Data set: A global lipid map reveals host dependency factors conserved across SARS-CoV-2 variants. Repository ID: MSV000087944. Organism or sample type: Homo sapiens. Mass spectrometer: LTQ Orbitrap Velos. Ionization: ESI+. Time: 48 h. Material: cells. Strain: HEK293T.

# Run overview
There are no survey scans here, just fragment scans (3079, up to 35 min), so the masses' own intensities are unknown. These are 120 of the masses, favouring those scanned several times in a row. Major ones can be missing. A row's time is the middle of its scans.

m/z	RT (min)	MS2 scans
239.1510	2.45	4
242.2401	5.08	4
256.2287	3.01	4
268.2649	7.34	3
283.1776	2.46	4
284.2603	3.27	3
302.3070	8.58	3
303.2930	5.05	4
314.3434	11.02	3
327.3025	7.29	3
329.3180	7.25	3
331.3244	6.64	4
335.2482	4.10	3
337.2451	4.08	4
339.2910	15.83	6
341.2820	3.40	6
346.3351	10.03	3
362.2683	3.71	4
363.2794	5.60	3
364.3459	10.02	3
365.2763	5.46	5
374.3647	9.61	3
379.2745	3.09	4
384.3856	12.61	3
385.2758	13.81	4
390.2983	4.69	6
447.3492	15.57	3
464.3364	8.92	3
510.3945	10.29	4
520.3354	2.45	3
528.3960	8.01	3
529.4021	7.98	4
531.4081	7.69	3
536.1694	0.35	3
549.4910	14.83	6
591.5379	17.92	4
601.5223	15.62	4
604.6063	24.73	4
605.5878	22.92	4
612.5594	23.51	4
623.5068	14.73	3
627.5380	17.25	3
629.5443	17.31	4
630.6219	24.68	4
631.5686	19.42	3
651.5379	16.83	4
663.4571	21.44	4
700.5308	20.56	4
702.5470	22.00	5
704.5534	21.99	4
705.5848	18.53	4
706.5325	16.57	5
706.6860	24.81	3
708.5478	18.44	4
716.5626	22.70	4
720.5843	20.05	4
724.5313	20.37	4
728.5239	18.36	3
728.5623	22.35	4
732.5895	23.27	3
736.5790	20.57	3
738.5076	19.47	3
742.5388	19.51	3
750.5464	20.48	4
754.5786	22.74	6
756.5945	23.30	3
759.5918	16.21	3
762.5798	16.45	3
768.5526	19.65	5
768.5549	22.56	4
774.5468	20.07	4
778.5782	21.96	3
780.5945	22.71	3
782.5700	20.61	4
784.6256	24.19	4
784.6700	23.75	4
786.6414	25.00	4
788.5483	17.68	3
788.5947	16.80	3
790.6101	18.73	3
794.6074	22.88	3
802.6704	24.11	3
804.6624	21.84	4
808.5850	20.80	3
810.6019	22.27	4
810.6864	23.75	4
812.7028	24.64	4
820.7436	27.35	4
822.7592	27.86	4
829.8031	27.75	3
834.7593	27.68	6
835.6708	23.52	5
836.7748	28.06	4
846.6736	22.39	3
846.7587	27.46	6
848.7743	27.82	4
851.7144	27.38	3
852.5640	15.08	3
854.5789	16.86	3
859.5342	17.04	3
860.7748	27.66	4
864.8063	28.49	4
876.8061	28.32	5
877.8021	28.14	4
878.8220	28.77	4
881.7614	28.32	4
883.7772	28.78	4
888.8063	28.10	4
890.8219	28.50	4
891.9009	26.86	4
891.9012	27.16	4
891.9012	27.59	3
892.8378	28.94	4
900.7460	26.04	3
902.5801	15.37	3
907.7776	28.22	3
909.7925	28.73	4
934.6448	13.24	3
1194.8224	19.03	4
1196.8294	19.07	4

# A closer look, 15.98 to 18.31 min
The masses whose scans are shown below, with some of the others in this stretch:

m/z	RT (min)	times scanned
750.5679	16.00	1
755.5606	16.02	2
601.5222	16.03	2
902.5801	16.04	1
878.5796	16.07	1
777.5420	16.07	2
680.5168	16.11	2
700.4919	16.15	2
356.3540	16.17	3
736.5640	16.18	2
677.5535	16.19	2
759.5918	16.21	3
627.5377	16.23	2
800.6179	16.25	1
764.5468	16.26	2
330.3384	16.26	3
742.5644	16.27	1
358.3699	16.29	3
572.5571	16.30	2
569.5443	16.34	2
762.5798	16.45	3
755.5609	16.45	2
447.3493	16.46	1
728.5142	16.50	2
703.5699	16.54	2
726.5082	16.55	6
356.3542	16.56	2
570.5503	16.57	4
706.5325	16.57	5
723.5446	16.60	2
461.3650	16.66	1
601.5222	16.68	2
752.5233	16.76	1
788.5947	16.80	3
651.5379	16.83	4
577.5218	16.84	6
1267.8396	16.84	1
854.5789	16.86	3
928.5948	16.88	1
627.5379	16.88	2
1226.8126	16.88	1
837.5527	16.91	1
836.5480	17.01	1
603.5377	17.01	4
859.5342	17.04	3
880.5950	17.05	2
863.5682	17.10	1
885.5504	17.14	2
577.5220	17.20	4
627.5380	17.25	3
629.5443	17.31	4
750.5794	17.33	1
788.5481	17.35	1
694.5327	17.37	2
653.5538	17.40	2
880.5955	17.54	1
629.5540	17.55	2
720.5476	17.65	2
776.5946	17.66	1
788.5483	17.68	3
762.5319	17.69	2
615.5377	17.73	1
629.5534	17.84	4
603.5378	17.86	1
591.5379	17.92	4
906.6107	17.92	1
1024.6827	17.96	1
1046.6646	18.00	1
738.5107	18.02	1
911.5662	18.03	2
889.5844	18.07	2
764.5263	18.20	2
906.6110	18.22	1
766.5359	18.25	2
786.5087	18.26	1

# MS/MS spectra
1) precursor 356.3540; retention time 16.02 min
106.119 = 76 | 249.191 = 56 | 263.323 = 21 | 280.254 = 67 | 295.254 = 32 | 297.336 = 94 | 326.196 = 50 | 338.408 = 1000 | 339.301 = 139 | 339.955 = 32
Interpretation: Composition C22H46NO2+; not identified further. Much of the strong signal is not assigned to this ion.

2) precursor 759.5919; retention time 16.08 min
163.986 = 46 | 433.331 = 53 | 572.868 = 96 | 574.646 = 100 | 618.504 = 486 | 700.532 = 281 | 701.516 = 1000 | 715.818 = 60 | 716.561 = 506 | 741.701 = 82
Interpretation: Candidate ion formulas, none certain: C45H79N2O7+ 0.09. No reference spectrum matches.

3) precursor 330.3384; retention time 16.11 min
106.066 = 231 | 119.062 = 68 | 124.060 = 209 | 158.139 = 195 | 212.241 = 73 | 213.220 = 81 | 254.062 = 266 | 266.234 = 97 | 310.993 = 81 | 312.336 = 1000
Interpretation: Best ion formula, uncertain: C20H44NO2+. Much of the strong signal is not assigned to this ion.

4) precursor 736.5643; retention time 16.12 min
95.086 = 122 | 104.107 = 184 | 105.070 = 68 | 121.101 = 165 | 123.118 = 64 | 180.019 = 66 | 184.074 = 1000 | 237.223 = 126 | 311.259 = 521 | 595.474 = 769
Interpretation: By mass alone: 105.070 C8H9+, 95.086 C7H11+. No confident formula. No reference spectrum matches.

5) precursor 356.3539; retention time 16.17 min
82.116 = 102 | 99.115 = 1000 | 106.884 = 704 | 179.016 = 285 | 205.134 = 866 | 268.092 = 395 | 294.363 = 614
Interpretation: Best ion formula, uncertain: C22H46NO2+. Much of the strong signal is not assigned to this ion.

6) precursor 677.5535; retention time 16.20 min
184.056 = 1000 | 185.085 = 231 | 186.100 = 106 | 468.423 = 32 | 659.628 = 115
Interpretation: Best ion formula, uncertain: C45H73O4+. This scan alone may not settle the call. Much of the strong signal is not assigned to this ion.

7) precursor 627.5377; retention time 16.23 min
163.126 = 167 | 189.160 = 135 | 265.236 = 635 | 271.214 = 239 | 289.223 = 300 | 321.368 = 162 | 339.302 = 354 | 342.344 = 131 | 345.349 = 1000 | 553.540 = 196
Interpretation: Composition C41H71O4+; not identified further. This scan alone may not settle the call. Much of the strong signal is not assigned to this ion.

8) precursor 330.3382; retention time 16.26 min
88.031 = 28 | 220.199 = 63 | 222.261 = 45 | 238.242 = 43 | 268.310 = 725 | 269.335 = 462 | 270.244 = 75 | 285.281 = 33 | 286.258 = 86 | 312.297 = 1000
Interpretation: Best ion formula, uncertain: C20H44NO2+. Much of the strong signal is not assigned to this ion.

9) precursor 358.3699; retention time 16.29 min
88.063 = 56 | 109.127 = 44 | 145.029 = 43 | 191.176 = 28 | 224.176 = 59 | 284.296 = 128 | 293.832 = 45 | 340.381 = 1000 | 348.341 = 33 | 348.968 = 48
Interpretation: Best ion formula, uncertain: C22H48NO2+.

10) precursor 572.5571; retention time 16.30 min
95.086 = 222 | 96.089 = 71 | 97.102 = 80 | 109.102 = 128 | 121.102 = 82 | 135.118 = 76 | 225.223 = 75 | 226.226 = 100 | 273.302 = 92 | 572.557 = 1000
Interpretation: By mass alone: 135.118 C10H15+, 121.102 C9H13+, 109.102 C8H13+, 97.102 C7H13+, 95.086 C7H11+. No confident formula. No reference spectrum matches.

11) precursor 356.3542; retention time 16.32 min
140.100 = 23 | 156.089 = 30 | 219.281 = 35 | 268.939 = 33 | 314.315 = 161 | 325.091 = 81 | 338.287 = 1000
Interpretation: Composition C22H46NO2+; not identified further. Much of the strong signal is not assigned to this ion.

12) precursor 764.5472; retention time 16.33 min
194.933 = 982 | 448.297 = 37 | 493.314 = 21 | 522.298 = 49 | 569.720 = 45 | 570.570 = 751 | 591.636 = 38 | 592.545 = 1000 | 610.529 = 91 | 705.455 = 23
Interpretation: Best ion formula, uncertain: C40H79NO10P+. This scan alone may not settle the call. Confidence 0.75.

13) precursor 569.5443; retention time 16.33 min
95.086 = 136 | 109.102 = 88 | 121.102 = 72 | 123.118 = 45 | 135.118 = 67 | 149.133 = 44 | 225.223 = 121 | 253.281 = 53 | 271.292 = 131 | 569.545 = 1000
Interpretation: By mass alone: 135.118 C10H15+, 123.118 C9H15+, 121.102 C9H13+, 109.102 C8H13+, 95.086 C7H11+. No confident formula. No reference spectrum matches.

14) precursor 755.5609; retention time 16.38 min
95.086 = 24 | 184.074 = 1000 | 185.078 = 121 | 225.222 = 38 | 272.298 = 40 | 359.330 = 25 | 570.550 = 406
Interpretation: Candidate ion formulas, none certain: C45H75N2O7+ 0.26. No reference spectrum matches.

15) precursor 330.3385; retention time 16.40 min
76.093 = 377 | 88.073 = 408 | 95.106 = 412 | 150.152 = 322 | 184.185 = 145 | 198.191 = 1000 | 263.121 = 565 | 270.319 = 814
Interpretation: Best ion formula, uncertain: C20H44NO2+. Much of the strong signal is not assigned to this ion.

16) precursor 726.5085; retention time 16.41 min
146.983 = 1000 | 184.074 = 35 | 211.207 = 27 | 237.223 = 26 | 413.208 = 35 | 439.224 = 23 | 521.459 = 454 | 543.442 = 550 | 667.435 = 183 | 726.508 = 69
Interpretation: Losses from the precursor: C3H9N to 667.435. Likely formula C38H74NO8P ([M+Na]+, ion C38H74NNaO8P+). Confidence 0.87.

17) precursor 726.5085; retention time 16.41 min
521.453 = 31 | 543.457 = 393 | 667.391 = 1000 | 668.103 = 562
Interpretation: Best ion formula, uncertain: C38H74NNaO8P+. This scan alone may not settle the call. Much of the strong signal is not assigned to this ion.

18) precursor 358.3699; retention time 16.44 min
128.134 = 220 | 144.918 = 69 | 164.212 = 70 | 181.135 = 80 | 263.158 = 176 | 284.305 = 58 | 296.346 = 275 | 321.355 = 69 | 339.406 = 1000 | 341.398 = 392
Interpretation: Best ion formula, uncertain: C22H48NO2+.

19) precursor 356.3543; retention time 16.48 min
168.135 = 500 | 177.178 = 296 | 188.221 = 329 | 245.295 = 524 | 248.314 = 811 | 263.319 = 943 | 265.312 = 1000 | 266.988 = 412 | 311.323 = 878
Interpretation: Best ion formula, uncertain: C22H46NO2+. Much of the strong signal is not assigned to this ion.

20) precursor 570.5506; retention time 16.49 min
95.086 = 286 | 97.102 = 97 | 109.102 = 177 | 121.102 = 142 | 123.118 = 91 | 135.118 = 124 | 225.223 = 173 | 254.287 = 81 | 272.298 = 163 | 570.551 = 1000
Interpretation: Best ion formula, uncertain: C35H72NO4+. This scan alone may not settle the call. Confidence 0.63.

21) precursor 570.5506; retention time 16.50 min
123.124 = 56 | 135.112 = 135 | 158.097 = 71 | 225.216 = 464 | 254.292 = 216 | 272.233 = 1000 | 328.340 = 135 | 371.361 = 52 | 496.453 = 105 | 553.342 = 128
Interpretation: Best ion formula, uncertain: C35H72NO4+. This scan alone may not settle the call.

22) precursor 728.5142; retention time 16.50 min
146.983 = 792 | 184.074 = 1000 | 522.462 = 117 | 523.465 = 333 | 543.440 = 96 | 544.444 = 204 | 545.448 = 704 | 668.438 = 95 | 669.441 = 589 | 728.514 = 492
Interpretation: Losses from the precursor: C3H9N to 669.441. Best ion formula, uncertain: C38H74NNaO8P+. What was isolated is the M+2 isotope of that ion. Confidence 0.78.

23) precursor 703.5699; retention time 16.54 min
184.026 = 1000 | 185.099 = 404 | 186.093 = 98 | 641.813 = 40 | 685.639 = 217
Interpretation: Best ion formula, uncertain: C47H75O4+. This scan alone may not settle the call. Much of the strong signal is not assigned to this ion.

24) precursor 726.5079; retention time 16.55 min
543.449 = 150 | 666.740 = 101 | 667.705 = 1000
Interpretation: Best ion formula, uncertain: C38H74NNaO8P+. This scan alone may not settle the call. Much of the strong signal is not assigned to this ion.

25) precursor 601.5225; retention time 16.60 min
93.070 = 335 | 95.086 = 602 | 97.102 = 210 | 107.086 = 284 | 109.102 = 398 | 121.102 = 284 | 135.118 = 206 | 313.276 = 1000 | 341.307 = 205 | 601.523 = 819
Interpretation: Fragments: 313.276 C19H37O3+, 109.102 C8H13+, 95.086 C7H11+, 93.070 C7H9+. Best ion formula, uncertain: C39H69O4+.

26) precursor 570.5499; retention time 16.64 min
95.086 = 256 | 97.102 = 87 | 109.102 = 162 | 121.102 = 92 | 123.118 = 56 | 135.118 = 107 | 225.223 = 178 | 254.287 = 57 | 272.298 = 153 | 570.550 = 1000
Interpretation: Best ion formula, uncertain: C35H72NO4+. This scan alone may not settle the call. Confidence 0.73.

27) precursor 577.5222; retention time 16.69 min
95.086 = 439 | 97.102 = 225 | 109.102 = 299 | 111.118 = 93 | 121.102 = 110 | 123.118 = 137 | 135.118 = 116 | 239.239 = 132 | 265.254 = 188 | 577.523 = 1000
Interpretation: Composition C37H69O4+; not identified further. Confidence 1.00. Class: Glycerolipids.

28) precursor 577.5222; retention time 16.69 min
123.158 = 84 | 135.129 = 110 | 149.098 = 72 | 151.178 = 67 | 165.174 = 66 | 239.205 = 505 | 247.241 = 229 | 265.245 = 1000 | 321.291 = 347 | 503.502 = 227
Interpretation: Best ion formula, uncertain: C37H69O4+. This scan alone may not settle the call. Much of the strong signal is not assigned to this ion.

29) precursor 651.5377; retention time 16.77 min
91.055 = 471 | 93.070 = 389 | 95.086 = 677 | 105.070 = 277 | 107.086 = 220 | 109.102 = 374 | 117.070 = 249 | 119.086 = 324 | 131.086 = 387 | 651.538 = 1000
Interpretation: Peaks explained: 131.086 C10H11+, 95.086 C7H11+, 93.070 C7H9+, 91.055 C7H7+. Likely formula C43H72O5 ([M+H-H2O]+, ion C43H71O4+). Confidence 0.95. Class: Glycerolipids.

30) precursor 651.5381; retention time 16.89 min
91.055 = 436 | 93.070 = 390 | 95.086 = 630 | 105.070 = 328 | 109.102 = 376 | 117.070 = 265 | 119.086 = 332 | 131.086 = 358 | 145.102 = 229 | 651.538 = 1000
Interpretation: Assigned product ions: 95.086 C7H11+, 91.055 C7H7+. Likely formula C43H72O5 ([M+H-H2O]+, ion C43H71O4+). Confidence 0.95.

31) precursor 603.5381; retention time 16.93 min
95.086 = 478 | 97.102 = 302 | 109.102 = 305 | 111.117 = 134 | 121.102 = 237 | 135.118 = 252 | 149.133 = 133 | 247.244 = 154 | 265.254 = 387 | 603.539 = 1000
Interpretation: Assigned ions: 265.254 C18H33O+, 109.102 C8H13+, 97.102 C7H13+, 95.086 C7H11+. Likely formula C39H72O5 ([M+H-H2O]+, ion C39H71O4+). Confidence 0.96.

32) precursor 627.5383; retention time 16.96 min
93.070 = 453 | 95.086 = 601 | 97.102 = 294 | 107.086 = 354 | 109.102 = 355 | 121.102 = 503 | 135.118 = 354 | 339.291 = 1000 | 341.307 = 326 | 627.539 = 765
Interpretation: Assigned ions: 339.291 C21H39O3+, 121.102 C9H13+, 95.086 C7H11+, 93.070 C7H9+. Likely formula C41H72O5 ([M+H-H2O]+, ion C41H71O4+). Confidence 0.96.

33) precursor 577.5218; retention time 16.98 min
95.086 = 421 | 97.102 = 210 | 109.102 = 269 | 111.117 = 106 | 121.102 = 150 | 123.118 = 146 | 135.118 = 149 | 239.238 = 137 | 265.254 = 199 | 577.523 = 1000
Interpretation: Peaks explained: 109.102 C8H13+, 95.086 C7H11+. Composition C37H69O4+; not identified further. Confidence 1.00.

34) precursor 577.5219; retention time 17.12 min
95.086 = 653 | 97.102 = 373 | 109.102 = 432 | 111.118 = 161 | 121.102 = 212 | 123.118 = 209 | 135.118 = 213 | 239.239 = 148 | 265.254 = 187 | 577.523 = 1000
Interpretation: Fragments: 135.118 C10H15+, 109.102 C8H13+, 97.102 C7H13+, 95.086 C7H11+. Composition C37H69O4+; not identified further. Confidence 1.00.

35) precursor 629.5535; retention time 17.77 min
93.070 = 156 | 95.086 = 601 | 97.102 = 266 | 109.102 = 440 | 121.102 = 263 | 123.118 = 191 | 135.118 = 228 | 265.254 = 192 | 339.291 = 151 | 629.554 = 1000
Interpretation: Fragment formulas: 265.254 C18H33O+, 135.118 C10H15+, 121.102 C9H13+, 109.102 C8H13+, 97.102 C7H13+, 95.086 C7H11+. Best ion formula, uncertain: C41H73O4+.

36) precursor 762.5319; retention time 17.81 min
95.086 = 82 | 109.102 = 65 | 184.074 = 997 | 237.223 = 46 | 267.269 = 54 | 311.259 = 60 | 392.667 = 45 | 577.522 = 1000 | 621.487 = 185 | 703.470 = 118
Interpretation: Peaks explained: 577.522 C37H69O4+, 311.259 C19H35O3+, 109.102 C8H13+, 95.086 C7H11+. Lipid: PS 34:1 (C40H76NO10P, [M+H]+). Only the total of carbons and double bonds is known.

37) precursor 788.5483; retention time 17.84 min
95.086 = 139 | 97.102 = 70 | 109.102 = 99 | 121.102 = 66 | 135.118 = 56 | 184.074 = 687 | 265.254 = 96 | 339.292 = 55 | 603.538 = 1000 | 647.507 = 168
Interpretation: Fragment formulas: 603.538 C39H71O4+, 109.102 C8H13+, 95.086 C7H11+. Fragments are those of a phosphatidylserine. Mass fits PS 36:2, C42H78NO10P, as [M+H]+. Sum composition; the individual chains are not resolved.

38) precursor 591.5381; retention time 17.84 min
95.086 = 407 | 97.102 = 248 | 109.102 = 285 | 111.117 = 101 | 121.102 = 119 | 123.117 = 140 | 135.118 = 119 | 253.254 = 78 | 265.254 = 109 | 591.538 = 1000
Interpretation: Assigned product ions: 109.102 C8H13+, 95.086 C7H11+. Composition C38H71O4+; not identified further. Confidence 1.00. Class: Glycerolipids.

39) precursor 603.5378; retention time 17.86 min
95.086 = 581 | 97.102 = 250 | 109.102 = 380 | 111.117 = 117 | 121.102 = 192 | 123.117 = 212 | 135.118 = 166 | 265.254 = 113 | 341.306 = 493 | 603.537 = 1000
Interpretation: Assigned product ions: 341.306 C21H41O3+, 95.086 C7H11+. Composition C39H71O4+; not identified further. Confidence 1.00.

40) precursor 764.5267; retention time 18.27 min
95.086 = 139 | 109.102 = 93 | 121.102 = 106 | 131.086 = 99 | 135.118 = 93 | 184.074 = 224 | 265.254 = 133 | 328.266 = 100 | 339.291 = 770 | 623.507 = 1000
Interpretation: Assigned product ions: 623.507 C41H67O4+, 339.291 C21H39O3+, 265.254 C18H33O+, 184.074 C5H15NO4P+, 121.102 C9H13+, 95.086 C7H11+. Composition C43H75NO8P+; not identified further. Confidence 1.00.

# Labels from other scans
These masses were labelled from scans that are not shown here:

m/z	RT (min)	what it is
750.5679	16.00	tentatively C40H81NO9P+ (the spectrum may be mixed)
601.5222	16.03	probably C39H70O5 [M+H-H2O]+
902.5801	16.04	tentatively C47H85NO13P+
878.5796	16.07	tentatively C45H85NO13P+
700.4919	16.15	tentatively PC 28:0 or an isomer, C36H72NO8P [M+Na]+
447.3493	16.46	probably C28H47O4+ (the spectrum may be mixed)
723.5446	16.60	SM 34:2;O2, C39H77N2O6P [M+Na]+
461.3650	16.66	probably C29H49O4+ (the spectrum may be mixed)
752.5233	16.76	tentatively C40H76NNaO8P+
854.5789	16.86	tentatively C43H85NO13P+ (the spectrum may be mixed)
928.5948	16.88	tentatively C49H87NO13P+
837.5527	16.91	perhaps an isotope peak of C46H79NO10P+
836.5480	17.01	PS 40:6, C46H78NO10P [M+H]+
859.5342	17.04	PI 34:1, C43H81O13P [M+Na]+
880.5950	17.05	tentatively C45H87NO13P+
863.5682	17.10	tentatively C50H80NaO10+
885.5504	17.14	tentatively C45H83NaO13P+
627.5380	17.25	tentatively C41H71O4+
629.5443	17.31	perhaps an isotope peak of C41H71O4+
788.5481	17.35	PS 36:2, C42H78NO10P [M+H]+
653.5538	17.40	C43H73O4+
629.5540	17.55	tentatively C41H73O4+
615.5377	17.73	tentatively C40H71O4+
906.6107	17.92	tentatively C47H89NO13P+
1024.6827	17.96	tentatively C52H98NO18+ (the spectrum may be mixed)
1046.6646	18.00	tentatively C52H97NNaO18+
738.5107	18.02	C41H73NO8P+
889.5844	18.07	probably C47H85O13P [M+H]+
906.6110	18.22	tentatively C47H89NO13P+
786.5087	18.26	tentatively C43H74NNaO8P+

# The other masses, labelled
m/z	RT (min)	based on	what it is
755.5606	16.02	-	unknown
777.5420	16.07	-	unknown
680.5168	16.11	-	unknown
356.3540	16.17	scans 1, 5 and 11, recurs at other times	probably C22H46NO2+ (the spectrum may be mixed) (perhaps background, or a peak's tail)
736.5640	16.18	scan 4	unknown
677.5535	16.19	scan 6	tentatively C45H73O4+ (the spectrum may be mixed)
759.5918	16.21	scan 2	unknown
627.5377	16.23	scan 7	probably C41H71O4+ (the spectrum may be mixed)
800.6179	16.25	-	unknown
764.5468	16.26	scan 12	tentatively C40H79NO10P+
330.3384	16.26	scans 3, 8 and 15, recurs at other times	tentatively C20H44NO2+ (the spectrum may be mixed) (perhaps background, or a peak's tail)
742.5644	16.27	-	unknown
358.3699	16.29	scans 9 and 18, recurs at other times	tentatively C22H48NO2+ (perhaps background, or a peak's tail)
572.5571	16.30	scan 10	unknown
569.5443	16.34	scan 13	unknown
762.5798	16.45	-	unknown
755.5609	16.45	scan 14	unknown
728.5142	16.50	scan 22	perhaps an isotope peak of C38H74NNaO8P+
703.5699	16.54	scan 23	tentatively C47H75O4+ (the spectrum may be mixed)
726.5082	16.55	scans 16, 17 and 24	probably C38H74NO8P [M+Na]+
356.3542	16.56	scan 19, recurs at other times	tentatively C22H46NO2+ (the spectrum may be mixed) (perhaps background, or a peak's tail)
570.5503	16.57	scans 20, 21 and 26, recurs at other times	tentatively C35H72NO4+ (perhaps background, or a peak's tail)
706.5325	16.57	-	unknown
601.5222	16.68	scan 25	tentatively C39H69O4+
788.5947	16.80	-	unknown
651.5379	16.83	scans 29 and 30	probably C43H72O5 [M+H-H2O]+
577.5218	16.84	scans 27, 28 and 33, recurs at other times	C37H69O4+ (perhaps background, or a peak's tail)
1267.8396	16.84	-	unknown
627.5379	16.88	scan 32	probably C41H72O5 [M+H-H2O]+
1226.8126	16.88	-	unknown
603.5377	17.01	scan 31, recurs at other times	probably C39H72O5 [M+H-H2O]+ (perhaps background, or a peak's tail)
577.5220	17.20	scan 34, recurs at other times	C37H69O4+ (perhaps background, or a peak's tail)
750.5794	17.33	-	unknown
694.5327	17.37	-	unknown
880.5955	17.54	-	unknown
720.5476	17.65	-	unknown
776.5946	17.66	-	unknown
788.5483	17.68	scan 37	PS 36:2, C42H78NO10P [M+H]+
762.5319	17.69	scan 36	PS 34:1, C40H76NO10P [M+H]+
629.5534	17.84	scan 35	tentatively C41H73O4+
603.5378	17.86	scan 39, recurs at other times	C39H71O4+ (perhaps background, or a peak's tail)
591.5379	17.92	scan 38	C38H71O4+
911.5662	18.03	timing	probably [M+Na]+ of the molecule that gives 889.5844 (C47H85O13P)
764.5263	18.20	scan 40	C43H75NO8P+
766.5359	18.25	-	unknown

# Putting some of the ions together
- At 18.07 min, 2 masses probably come from one molecule, C47H85O13P: 889.5844 [M+H]+ and 911.5662 [M+Na]+.